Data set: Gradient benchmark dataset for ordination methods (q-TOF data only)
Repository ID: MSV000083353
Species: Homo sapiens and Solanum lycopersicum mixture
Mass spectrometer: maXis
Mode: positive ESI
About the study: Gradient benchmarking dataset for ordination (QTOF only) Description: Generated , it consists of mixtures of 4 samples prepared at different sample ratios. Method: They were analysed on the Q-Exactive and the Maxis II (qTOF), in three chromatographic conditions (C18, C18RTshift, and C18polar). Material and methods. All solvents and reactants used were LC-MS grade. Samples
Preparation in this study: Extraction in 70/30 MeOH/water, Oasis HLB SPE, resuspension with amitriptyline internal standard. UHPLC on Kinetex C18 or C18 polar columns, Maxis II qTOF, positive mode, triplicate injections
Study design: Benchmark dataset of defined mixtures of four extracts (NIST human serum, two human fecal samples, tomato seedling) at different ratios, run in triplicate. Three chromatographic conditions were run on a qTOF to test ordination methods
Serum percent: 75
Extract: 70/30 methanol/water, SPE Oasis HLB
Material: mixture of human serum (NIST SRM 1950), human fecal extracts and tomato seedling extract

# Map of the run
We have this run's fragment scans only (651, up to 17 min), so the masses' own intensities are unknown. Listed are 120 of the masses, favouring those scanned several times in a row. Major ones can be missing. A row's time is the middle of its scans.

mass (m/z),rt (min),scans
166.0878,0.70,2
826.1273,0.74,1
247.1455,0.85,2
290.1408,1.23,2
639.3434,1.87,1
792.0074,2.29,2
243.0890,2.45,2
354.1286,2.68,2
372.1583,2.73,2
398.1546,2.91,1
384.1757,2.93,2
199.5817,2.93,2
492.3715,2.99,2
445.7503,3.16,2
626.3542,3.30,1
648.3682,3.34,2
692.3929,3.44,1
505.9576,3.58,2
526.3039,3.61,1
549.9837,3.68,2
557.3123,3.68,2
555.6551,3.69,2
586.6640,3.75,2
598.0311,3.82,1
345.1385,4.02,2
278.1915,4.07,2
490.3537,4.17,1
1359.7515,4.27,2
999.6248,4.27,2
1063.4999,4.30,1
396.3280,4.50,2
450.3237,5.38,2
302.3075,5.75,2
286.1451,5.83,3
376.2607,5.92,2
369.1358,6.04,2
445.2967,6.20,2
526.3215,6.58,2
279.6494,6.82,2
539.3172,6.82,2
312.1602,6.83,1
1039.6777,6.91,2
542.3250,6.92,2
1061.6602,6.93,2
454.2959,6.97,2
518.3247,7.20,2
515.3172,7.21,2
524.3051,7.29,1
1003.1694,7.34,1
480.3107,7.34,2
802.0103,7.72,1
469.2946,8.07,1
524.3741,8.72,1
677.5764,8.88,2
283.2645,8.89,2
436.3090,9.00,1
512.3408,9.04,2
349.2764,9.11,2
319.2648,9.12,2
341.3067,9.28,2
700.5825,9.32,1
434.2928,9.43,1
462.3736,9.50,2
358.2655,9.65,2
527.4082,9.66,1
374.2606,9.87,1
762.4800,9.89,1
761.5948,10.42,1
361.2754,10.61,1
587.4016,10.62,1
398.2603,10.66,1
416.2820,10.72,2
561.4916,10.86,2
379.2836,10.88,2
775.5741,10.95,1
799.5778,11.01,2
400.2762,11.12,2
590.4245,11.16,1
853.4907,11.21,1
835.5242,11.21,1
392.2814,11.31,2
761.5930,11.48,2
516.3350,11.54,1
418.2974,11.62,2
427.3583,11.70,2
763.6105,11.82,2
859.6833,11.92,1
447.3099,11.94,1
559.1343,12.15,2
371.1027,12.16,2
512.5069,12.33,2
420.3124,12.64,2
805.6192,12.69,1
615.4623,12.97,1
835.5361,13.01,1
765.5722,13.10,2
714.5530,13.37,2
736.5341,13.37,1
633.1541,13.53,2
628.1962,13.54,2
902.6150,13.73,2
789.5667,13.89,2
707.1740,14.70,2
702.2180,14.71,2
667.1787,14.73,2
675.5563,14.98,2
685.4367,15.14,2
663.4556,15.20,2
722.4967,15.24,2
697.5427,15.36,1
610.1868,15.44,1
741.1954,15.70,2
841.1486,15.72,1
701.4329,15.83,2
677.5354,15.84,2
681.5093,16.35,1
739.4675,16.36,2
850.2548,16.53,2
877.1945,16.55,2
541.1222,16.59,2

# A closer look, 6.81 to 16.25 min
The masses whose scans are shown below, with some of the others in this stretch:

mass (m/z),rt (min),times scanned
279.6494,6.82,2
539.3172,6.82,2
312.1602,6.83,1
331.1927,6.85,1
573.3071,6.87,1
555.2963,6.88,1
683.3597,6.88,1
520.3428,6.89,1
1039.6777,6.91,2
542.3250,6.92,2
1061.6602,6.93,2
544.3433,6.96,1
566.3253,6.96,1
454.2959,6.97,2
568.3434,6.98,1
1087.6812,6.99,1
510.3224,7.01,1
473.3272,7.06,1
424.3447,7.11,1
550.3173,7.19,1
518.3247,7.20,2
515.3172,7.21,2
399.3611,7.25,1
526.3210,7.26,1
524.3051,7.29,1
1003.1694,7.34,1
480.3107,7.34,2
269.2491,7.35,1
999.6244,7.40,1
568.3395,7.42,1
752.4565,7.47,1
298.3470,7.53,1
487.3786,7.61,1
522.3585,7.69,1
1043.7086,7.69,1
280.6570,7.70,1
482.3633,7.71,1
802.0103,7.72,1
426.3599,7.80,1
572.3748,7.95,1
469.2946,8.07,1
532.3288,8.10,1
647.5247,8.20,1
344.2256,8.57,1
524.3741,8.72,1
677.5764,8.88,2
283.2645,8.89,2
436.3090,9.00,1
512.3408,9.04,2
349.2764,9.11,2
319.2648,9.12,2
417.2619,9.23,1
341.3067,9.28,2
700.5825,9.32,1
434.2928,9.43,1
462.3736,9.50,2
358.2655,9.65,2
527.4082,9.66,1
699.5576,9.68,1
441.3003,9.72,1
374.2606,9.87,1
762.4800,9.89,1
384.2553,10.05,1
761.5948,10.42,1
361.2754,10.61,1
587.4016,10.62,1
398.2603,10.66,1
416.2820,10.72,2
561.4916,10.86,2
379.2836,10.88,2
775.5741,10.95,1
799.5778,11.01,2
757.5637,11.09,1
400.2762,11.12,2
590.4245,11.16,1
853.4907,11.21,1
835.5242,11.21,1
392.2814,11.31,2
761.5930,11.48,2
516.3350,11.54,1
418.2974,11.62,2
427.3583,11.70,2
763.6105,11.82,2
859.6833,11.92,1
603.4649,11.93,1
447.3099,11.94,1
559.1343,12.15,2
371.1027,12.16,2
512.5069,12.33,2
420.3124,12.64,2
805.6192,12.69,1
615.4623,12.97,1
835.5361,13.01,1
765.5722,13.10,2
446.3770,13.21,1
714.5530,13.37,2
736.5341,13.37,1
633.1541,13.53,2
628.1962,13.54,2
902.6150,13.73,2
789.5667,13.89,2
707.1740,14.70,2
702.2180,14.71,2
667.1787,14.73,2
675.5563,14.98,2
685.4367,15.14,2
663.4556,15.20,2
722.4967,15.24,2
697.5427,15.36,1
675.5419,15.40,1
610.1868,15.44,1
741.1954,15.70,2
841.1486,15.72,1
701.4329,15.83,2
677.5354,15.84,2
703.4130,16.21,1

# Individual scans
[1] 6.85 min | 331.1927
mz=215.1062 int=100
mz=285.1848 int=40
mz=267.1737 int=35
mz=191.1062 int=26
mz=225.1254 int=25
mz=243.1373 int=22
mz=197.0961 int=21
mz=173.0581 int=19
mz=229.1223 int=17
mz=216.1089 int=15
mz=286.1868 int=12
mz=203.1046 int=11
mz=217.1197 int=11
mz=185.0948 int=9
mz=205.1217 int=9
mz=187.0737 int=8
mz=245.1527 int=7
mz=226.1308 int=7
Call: [M+H]+ of C20H26O4. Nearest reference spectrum carnosol, CC(C)c1cc2c(c(O)c1O)C13CCCC(C)(C)C1CC2OC3=O; the fit is partial, so an isomer is as likely. (Lipids and lipid-like molecules > Prenol lipids)

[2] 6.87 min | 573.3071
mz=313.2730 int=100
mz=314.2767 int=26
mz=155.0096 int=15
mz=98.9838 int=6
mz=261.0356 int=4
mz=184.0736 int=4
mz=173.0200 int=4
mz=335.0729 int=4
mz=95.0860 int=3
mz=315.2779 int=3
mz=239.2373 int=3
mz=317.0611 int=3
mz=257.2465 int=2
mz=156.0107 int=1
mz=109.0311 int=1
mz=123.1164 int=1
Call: Likely the lipid LPI 16:0 (C25H49O12P, [M+H]+).

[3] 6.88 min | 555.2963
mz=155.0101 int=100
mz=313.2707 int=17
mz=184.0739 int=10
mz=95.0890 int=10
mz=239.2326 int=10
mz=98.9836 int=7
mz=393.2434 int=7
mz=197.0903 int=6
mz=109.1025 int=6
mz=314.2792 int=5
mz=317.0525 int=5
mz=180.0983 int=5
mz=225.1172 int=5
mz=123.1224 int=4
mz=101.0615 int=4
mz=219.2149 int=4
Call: Likely the lipid LPI 16:0 (C25H49O12P, [M+H-H2O]+). A better scan would help confirm this.

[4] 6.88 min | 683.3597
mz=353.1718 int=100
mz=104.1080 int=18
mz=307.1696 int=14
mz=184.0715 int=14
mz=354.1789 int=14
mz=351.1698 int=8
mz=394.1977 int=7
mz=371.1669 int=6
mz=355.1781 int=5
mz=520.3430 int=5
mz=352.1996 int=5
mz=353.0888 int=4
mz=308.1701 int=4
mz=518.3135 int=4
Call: Comes out with scan 1, and together they fit one molecule, C20H26O4, as [M+H]+ there and [2M+Na]+ here. So this ion is probably C40H52NaO8+.

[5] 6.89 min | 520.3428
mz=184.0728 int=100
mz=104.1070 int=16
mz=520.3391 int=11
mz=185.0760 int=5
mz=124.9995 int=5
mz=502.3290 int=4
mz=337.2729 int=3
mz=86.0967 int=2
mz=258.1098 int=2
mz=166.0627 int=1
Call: Level 3: LPC 18:2 | C26H50NO7P | [M+H]+. The chain is known only by its carbons and double bonds.

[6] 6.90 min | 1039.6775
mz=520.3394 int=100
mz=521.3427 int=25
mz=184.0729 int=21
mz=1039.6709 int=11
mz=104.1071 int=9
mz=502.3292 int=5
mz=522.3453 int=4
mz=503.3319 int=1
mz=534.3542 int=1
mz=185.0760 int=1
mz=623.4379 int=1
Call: Appears at about the same time as scan 5, and the two masses fit one molecule, C26H50NO7P, as [M+H]+ there and [2M+H]+ here. So this ion is probably C52H101N2O14P2+.

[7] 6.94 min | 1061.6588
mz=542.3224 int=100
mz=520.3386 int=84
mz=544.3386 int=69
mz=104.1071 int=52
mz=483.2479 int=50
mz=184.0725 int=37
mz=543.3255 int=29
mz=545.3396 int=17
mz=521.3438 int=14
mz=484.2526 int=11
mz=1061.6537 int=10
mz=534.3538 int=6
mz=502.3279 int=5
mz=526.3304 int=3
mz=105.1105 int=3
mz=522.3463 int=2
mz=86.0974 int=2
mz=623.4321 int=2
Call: Appears at about the same time as scan 5, and together they fit one molecule, C26H50NO7P, as [M+H]+ there and [2M+Na]+ here. So this ion is probably C52H100N2NaO14P2+.

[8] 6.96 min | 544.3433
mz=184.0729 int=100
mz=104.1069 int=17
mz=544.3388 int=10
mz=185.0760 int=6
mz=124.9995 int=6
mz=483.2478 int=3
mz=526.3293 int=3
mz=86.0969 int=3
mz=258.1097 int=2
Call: LPC 20:4, C28H50NO7P, [M+H]+; lysophosphatidylcholine by its class-specific fragments.

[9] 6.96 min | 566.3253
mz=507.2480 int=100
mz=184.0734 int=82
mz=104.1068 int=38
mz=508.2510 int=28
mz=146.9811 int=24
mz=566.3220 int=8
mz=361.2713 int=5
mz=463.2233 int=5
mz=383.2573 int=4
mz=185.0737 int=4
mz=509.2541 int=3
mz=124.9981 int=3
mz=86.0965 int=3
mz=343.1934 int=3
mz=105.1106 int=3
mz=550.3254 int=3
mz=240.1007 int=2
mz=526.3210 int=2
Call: Appears at about the same time as scan 8, and the two masses fit one molecule, C28H50NO7P, as [M+H]+ there and [M+Na]+ here. A weak lead: LPC 20:4, C28H50NO7P, [M+Na]+.

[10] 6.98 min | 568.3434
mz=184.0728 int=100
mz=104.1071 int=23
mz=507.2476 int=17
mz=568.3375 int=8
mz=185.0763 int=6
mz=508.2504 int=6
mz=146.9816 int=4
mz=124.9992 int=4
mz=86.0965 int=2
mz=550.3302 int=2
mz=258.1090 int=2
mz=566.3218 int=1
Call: A weak lead: LPC 22:6, C30H50NO7P, [M+H]+.

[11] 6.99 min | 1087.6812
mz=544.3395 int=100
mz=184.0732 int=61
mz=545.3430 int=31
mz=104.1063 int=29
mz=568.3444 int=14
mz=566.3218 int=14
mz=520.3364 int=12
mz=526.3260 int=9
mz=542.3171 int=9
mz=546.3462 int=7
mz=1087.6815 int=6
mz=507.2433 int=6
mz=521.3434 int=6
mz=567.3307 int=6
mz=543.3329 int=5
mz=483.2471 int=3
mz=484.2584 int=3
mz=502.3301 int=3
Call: Comes out with scan 8, and together they fit one molecule, C28H50NO7P, as [M+H]+ there and [2M+H]+ here. So this ion is probably C56H101N2O14P2+.

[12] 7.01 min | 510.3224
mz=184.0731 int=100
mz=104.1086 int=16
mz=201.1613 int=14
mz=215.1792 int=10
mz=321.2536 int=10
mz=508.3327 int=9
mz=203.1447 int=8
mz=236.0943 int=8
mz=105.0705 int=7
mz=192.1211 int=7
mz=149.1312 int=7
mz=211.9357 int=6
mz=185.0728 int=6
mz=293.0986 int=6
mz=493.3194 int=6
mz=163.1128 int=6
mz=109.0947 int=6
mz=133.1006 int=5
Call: Ion C24H49NO8P+, likely [M+H]+ of C24H48NO8P; structure open. Likely class: Glycerophospholipids.

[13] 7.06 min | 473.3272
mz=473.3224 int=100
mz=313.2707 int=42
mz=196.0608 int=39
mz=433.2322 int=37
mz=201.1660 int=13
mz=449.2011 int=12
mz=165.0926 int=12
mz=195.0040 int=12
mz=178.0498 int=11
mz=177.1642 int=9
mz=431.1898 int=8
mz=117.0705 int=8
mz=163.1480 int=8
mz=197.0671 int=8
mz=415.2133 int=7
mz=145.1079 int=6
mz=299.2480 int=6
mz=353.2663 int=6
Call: Fragments with one fitting formula: 163.1480 C12H19+, 145.1079 C5H13N4O+.

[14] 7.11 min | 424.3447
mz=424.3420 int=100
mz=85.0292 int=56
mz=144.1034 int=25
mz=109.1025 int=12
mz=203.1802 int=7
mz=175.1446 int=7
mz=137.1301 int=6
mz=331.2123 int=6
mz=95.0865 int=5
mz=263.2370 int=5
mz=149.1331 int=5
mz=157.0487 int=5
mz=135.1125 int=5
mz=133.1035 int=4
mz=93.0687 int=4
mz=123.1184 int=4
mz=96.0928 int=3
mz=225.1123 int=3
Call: Composition C25H46NO4+; not identified further. A better scan would help confirm this.

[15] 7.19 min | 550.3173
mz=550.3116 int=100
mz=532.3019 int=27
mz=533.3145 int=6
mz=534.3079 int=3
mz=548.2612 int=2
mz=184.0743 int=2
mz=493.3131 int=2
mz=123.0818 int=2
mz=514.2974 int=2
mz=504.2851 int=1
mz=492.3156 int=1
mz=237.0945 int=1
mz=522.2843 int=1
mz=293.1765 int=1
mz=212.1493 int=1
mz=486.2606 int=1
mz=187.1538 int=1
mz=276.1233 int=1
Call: Ion C31H45NNaO6+, likely [M+Na]+ of C31H45NO6; structure open. Likely class: Steroids and steroid derivatives.
Candidates for C31H45NO6 [M+Na]+, with the chance of each: CC(CCC(=O)Nc1ccc(O)c(C(=O)O)c1)C1CCC2C3C(O)CC4CC(O)CCC4(C)C3CCC12C, p=11% | CC(CCC(=O)Nc1ccc(O)c(C(=O)O)c1)C1CCC2C3CCC4CC(O)CCC4(C)C3CC(O)C12C (in silico), p=11% | CC(CCC(=O)c1ccc(O)c(C(=O)O)c1N)C1CCC2C3C(O)CC4CC(O)CCC4(C)C3CCC12C, p=3% | not listed, p=75%

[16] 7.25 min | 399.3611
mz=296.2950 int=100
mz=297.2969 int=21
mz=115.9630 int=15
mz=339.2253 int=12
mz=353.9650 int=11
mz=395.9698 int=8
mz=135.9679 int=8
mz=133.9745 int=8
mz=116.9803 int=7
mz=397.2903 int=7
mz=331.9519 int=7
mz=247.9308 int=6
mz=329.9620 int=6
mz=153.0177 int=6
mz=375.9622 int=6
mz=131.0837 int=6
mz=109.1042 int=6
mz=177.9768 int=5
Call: Ion C23H47N2O3+, likely [M+H]+ of C23H46N2O3; structure open. Likely class: Carboxylic acids and derivatives.
Candidates for C23H46N2O3 [M+H]+, with the chance of each: pendecamaine, CCCCCCCCCCCCCCCC(=O)NCCC[N+](C)(C)CC(=O)[O-], p=47% | not listed, p=53%

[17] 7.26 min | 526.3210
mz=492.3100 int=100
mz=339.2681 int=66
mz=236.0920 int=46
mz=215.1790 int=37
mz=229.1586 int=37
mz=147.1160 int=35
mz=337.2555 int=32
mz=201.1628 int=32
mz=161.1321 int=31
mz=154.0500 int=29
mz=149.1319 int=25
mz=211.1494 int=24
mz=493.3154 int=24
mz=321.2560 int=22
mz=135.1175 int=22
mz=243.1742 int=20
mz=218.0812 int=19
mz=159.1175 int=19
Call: Fragments with one fitting formula: 161.1321 C12H17+, 154.0500 C7H8NO3+, 149.1319 C11H17+, 147.1160 C11H15+.

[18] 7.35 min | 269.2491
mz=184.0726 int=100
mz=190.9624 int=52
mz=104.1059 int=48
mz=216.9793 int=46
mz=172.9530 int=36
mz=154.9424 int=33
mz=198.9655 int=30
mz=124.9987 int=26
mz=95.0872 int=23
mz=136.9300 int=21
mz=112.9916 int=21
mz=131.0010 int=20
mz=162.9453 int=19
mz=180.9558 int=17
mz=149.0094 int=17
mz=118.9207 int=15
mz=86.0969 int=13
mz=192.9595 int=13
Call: Unassigned.

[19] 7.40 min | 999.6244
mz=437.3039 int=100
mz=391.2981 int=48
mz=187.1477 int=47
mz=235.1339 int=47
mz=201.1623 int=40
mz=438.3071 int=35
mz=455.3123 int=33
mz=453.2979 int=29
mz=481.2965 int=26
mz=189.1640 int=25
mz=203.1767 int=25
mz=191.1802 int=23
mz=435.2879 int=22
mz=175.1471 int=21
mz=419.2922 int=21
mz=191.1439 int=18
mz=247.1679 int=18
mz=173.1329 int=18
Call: Fragments with one fitting formula: 173.1329 C13H17+.

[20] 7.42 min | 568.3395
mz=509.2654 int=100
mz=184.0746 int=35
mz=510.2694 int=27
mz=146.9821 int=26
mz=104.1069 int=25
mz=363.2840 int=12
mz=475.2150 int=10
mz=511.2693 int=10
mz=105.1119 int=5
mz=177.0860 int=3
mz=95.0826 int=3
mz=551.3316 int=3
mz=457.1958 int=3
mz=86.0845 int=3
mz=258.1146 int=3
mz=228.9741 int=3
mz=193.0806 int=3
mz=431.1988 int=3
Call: Ion C28H52NNaO7P+, likely [M+Na]+ of C28H52NO7P; structure open. Likely class: Glycerophospholipids.

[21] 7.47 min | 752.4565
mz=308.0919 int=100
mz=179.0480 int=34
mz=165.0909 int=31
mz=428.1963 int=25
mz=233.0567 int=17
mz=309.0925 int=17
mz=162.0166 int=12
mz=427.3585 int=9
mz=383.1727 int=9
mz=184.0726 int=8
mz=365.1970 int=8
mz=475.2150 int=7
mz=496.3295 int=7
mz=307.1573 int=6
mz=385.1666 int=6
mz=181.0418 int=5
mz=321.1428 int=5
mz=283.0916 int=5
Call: Ion C39H66N3O9S+, likely [M+H]+ of C39H65N3O9S; structure open.

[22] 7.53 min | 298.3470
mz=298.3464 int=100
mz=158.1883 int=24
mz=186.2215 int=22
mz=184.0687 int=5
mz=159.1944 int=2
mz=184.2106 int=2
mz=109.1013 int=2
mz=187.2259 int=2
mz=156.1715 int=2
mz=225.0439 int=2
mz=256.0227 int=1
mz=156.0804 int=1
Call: Unassigned.

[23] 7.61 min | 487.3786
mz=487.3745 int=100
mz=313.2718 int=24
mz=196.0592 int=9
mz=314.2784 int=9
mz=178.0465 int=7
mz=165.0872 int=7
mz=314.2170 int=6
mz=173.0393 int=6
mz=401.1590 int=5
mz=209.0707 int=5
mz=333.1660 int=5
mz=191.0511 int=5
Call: Tentative composition C29H52NaO4+. This ion alone may not settle the call.

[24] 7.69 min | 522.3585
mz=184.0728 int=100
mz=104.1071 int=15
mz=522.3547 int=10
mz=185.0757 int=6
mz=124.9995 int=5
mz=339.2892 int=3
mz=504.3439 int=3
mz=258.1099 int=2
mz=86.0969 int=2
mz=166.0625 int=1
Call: Level 3: LPC 18:1 | C26H52NO7P | [M+H]+.

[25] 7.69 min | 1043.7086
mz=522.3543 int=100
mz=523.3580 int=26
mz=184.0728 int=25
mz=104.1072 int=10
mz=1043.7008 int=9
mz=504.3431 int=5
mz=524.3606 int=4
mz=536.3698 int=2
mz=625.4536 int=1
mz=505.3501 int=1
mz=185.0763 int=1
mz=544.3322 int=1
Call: Comes out with scan 24, and the two masses fit one molecule, C26H52NO7P, as [M+H]+ there and [2M+H]+ here. The ion is then C52H105N2O14P2+.

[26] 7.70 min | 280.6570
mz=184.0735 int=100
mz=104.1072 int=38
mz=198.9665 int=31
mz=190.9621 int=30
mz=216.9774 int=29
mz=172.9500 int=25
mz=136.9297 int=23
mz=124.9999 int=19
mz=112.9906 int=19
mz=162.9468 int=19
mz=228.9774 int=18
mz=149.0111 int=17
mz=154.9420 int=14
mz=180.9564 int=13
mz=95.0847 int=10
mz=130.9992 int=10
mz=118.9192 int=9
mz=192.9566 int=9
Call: Likely inorganic or metal-containing ion. A better scan would help confirm this.

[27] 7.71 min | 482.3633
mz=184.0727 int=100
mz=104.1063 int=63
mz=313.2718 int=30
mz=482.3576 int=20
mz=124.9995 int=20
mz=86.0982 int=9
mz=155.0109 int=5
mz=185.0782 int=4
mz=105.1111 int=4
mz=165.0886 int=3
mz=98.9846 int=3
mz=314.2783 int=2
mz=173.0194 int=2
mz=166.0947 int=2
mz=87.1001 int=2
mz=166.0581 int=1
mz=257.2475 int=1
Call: A weak lead: PC O-16:0, C24H52NO6P, [M+H]+.

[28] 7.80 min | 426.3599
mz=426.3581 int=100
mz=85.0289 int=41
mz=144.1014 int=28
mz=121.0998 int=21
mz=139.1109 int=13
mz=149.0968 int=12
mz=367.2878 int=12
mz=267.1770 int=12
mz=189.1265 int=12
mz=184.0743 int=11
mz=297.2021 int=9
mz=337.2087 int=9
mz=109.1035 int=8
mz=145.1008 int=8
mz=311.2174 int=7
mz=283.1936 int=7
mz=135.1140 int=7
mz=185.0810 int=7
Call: Composition C25H48NO4+; not identified further.

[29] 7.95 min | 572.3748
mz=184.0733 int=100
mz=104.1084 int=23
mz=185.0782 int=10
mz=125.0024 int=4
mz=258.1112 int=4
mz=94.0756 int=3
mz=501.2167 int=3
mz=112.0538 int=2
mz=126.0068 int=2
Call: A weak lead: LPC 22:4, C30H54NO7P, [M+H]+.

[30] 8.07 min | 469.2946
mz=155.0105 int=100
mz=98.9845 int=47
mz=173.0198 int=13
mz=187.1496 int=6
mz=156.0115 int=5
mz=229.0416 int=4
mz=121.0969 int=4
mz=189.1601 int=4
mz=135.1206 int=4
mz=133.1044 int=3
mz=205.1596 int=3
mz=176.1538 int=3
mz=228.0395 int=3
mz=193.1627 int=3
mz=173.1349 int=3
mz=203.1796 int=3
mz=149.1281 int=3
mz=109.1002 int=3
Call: Ion C22H46O8P+, likely [M+H]+ of C22H45O8P; structure open. Likely class: Glycerophospholipids.

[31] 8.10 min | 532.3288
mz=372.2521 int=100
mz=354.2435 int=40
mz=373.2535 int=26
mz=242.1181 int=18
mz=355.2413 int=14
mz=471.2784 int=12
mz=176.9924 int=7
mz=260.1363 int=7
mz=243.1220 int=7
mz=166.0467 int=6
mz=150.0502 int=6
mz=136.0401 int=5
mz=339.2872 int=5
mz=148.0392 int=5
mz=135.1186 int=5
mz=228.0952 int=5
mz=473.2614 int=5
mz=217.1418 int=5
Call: Tentative composition C28H47NNaO7+. A better scan would help confirm this.

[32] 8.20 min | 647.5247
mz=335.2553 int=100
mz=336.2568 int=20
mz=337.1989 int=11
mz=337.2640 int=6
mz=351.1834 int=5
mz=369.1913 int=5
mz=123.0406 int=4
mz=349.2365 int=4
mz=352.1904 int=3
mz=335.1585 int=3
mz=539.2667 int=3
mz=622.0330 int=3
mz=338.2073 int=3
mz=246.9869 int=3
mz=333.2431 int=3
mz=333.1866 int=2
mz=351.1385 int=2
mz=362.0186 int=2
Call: Tentative composition C38H72NaO6+.

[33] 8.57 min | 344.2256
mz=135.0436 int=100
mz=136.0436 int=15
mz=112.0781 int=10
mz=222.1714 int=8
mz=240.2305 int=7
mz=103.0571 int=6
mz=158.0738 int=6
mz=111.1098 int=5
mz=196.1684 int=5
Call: Formula candidates: C21H30NO3+ 0.22.

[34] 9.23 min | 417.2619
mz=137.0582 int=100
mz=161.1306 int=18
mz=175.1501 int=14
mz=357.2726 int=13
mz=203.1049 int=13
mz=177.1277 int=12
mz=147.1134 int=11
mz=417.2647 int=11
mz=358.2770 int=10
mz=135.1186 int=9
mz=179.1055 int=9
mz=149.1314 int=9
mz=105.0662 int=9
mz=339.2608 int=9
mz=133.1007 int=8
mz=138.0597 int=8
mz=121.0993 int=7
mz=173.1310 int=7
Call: Fragments with one fitting formula: 149.1314 C11H17+, 133.1007 C10H13+.

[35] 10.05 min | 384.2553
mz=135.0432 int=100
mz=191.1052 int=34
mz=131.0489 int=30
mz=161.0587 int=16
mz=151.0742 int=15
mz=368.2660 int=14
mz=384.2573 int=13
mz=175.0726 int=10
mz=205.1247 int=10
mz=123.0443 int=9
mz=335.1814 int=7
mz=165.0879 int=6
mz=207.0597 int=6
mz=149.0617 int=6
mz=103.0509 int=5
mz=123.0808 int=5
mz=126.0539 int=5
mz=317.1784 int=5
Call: Composition C24H34NO3+; not identified further. Likely class: Benzodioxoles.

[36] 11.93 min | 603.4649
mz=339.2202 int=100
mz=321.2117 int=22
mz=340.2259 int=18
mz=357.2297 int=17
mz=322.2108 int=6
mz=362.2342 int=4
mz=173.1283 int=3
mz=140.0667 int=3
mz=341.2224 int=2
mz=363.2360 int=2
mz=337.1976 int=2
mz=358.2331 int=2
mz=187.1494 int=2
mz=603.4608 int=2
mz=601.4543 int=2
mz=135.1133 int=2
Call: Tentative composition C37H63O6+. This ion alone may not settle the call. Some main peaks are unassigned, so the spectrum may be mixed.

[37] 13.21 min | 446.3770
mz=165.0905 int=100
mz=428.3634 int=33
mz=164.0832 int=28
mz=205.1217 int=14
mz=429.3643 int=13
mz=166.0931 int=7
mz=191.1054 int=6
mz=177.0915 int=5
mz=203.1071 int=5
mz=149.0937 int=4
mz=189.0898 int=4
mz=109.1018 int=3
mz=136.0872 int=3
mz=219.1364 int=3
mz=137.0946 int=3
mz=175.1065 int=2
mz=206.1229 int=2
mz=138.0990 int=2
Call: C27H48N3O2+ fits the precursor's mass; [M+H]+ of C27H47N3O2. Structure not assigned.

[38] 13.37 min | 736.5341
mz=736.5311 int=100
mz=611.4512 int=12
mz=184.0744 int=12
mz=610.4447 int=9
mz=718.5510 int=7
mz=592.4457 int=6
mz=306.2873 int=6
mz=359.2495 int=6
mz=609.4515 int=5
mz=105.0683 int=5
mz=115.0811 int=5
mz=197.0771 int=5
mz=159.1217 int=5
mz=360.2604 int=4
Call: ether phosphatidylcholine; PC O-34:6; C42H74NO7P; [M+H]+.

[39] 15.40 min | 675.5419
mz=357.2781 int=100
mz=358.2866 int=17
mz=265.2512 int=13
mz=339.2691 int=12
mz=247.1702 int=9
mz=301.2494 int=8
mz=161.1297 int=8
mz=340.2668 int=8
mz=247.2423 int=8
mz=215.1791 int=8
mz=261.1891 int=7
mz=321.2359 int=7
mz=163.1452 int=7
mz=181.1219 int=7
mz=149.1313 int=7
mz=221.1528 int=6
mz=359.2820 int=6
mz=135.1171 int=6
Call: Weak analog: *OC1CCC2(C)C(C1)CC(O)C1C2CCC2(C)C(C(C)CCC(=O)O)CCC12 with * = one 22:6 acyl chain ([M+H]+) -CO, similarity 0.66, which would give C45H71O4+. Fragments with one fitting formula: 149.1313 C11H17+, 135.1171 C10H15+.

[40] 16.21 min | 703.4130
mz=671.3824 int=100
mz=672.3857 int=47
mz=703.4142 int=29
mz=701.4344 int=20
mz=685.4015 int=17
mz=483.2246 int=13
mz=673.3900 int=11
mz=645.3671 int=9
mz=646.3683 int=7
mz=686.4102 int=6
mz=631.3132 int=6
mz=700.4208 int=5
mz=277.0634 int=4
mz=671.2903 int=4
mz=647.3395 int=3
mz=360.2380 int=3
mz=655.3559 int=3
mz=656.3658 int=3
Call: Best formula C46H52F2N2O2 as [M+H]+; not identified further.

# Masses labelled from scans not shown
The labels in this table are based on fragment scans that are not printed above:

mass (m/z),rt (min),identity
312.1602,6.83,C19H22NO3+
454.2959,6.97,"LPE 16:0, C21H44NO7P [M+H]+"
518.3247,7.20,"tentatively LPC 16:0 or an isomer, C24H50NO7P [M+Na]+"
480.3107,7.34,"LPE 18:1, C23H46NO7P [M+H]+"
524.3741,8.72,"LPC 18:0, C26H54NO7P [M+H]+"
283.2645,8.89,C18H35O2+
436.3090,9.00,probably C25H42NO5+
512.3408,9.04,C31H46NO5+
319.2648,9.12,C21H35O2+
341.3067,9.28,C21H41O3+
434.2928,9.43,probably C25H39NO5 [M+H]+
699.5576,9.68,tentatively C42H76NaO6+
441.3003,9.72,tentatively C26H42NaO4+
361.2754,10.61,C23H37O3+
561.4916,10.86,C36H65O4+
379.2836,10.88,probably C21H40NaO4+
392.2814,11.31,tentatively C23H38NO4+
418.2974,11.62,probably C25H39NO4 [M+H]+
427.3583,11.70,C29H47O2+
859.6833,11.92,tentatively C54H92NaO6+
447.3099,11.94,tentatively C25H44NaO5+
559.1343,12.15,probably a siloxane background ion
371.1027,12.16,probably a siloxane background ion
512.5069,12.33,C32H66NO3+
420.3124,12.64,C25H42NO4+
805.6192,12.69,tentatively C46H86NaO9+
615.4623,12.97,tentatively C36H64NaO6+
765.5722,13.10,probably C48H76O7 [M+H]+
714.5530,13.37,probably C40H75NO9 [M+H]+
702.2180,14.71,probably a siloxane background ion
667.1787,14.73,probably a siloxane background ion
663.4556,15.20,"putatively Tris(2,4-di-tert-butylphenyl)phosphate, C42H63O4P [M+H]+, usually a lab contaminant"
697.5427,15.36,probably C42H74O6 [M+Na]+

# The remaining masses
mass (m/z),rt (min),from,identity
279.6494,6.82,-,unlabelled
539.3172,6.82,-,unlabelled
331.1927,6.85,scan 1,"tentatively carnosol or an isomer, C20H26O4 [M+H]+"
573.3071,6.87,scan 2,"likely LPI 16:0, C25H49O12P [M+H]+"
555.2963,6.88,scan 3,"likely LPI 16:0, C25H49O12P [M+H-H2O]+"
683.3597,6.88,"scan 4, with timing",probably [2M+Na]+ of the molecule that gives 331.1927 (tentatively carnosol or an isomer)
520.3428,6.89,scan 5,"LPC 18:2, C26H50NO7P [M+H]+"
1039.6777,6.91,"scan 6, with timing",probably [2M+H]+ of the molecule that gives 520.3428 (LPC 18:2)
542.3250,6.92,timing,probably [M+Na]+ of the molecule that gives 520.3428 (LPC 18:2)
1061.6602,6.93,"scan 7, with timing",probably [2M+Na]+ of the molecule that gives 520.3428 (LPC 18:2)
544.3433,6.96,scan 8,"LPC 20:4, C28H50NO7P [M+H]+"
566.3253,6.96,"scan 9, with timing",probably [M+Na]+ of the molecule that gives 544.3433 (LPC 20:4)
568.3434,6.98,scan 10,"tentatively LPC 22:6, C30H50NO7P [M+H]+"
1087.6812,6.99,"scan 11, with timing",probably [2M+H]+ of the molecule that gives 544.3433 (LPC 20:4)
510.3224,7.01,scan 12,probably C24H48NO8P [M+H]+
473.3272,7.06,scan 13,unlabelled
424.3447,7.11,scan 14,probably C25H46NO4+
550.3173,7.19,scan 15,probably C31H45NO6 [M+Na]+
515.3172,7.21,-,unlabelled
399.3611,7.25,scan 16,probably C23H46N2O3 [M+H]+
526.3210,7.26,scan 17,unlabelled
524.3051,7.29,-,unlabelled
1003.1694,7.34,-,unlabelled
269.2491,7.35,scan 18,unlabelled
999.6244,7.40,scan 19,unlabelled
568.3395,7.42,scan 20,probably C28H52NO7P [M+Na]+
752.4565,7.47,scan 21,probably C39H65N3O9S [M+H]+
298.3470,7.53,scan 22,unlabelled
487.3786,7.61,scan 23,tentatively C29H52NaO4+
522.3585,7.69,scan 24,"LPC 18:1, C26H52NO7P [M+H]+"
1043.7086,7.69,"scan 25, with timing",probably [2M+H]+ of the molecule that gives 522.3585 (LPC 18:1)
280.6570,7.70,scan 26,probably an inorganic or metal-containing ion
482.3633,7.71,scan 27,"tentatively PC O-16:0, C24H52NO6P [M+H]+"
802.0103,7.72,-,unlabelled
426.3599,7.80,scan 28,probably C25H48NO4+
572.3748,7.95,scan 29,"tentatively LPC 22:4, C30H54NO7P [M+H]+"
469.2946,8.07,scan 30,probably C22H45O8P [M+H]+
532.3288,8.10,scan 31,tentatively C28H47NNaO7+
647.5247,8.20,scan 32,tentatively C38H72NaO6+
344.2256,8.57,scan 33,unlabelled
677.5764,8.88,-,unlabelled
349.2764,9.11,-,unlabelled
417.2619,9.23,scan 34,unlabelled
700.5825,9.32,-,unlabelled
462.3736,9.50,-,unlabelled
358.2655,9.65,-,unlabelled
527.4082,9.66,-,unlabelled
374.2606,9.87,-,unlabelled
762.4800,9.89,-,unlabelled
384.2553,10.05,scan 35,C24H34NO3+
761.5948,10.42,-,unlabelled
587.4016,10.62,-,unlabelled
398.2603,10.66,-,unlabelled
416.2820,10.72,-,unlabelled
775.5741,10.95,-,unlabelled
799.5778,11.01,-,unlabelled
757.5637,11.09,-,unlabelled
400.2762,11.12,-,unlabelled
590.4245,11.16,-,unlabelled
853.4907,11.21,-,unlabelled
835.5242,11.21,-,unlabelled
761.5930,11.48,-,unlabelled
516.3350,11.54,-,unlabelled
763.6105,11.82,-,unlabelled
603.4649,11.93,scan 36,tentatively C37H63O6+ (the spectrum may be mixed)
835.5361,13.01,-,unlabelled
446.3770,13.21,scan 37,probably C27H47N3O2 [M+H]+
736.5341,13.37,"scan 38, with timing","PC O-34:6, C42H74NO7P [M+H]+, though it may just be [M+Na]+ of the molecule that gives 714.5530 (C40H75NO9)"
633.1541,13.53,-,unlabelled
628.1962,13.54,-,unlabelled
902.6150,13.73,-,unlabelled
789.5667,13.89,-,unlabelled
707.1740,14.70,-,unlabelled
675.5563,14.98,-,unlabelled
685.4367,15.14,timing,"probably [M+Na]+ of the molecule that gives 663.4556 (putatively Tris(2,4-di-tert-butylphenyl)phosphate), usually a lab contaminant"
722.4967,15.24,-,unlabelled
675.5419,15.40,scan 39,unlabelled
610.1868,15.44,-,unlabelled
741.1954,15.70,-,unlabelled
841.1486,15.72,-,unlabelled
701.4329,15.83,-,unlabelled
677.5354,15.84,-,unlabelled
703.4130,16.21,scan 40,probably C46H52F2N2O2 [M+H]+

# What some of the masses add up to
- At 6.85 min, 2 masses probably come from one molecule, tentatively carnosol or an isomer (C20H26O4): 331.1927 [M+H]+ and 683.3597 [2M+Na]+.
- At 6.89 min, 4 masses probably come from one molecule, LPC 18:2 (C26H50NO7P): 520.3428 [M+H]+, 542.3250 [M+Na]+, 1039.6777 [2M+H]+ and 1061.6602 [2M+Na]+.
- At 6.96 min, 3 masses probably come from one molecule, LPC 20:4 (C28H50NO7P): 544.3433 [M+H]+, 566.3253 [M+Na]+ and 1087.6812 [2M+H]+.
- At 7.69 min, 2 masses probably come from one molecule, LPC 18:1 (C26H52NO7P): 522.3585 [M+H]+ and 1043.7086 [2M+H]+.
- At 15.20 min, 2 masses probably come from one molecule, putatively Tris(2,4-di-tert-butylphenyl)phosphate (C42H63O4P), usually a lab contaminant: 663.4556 [M+H]+ and 685.4367 [M+Na]+.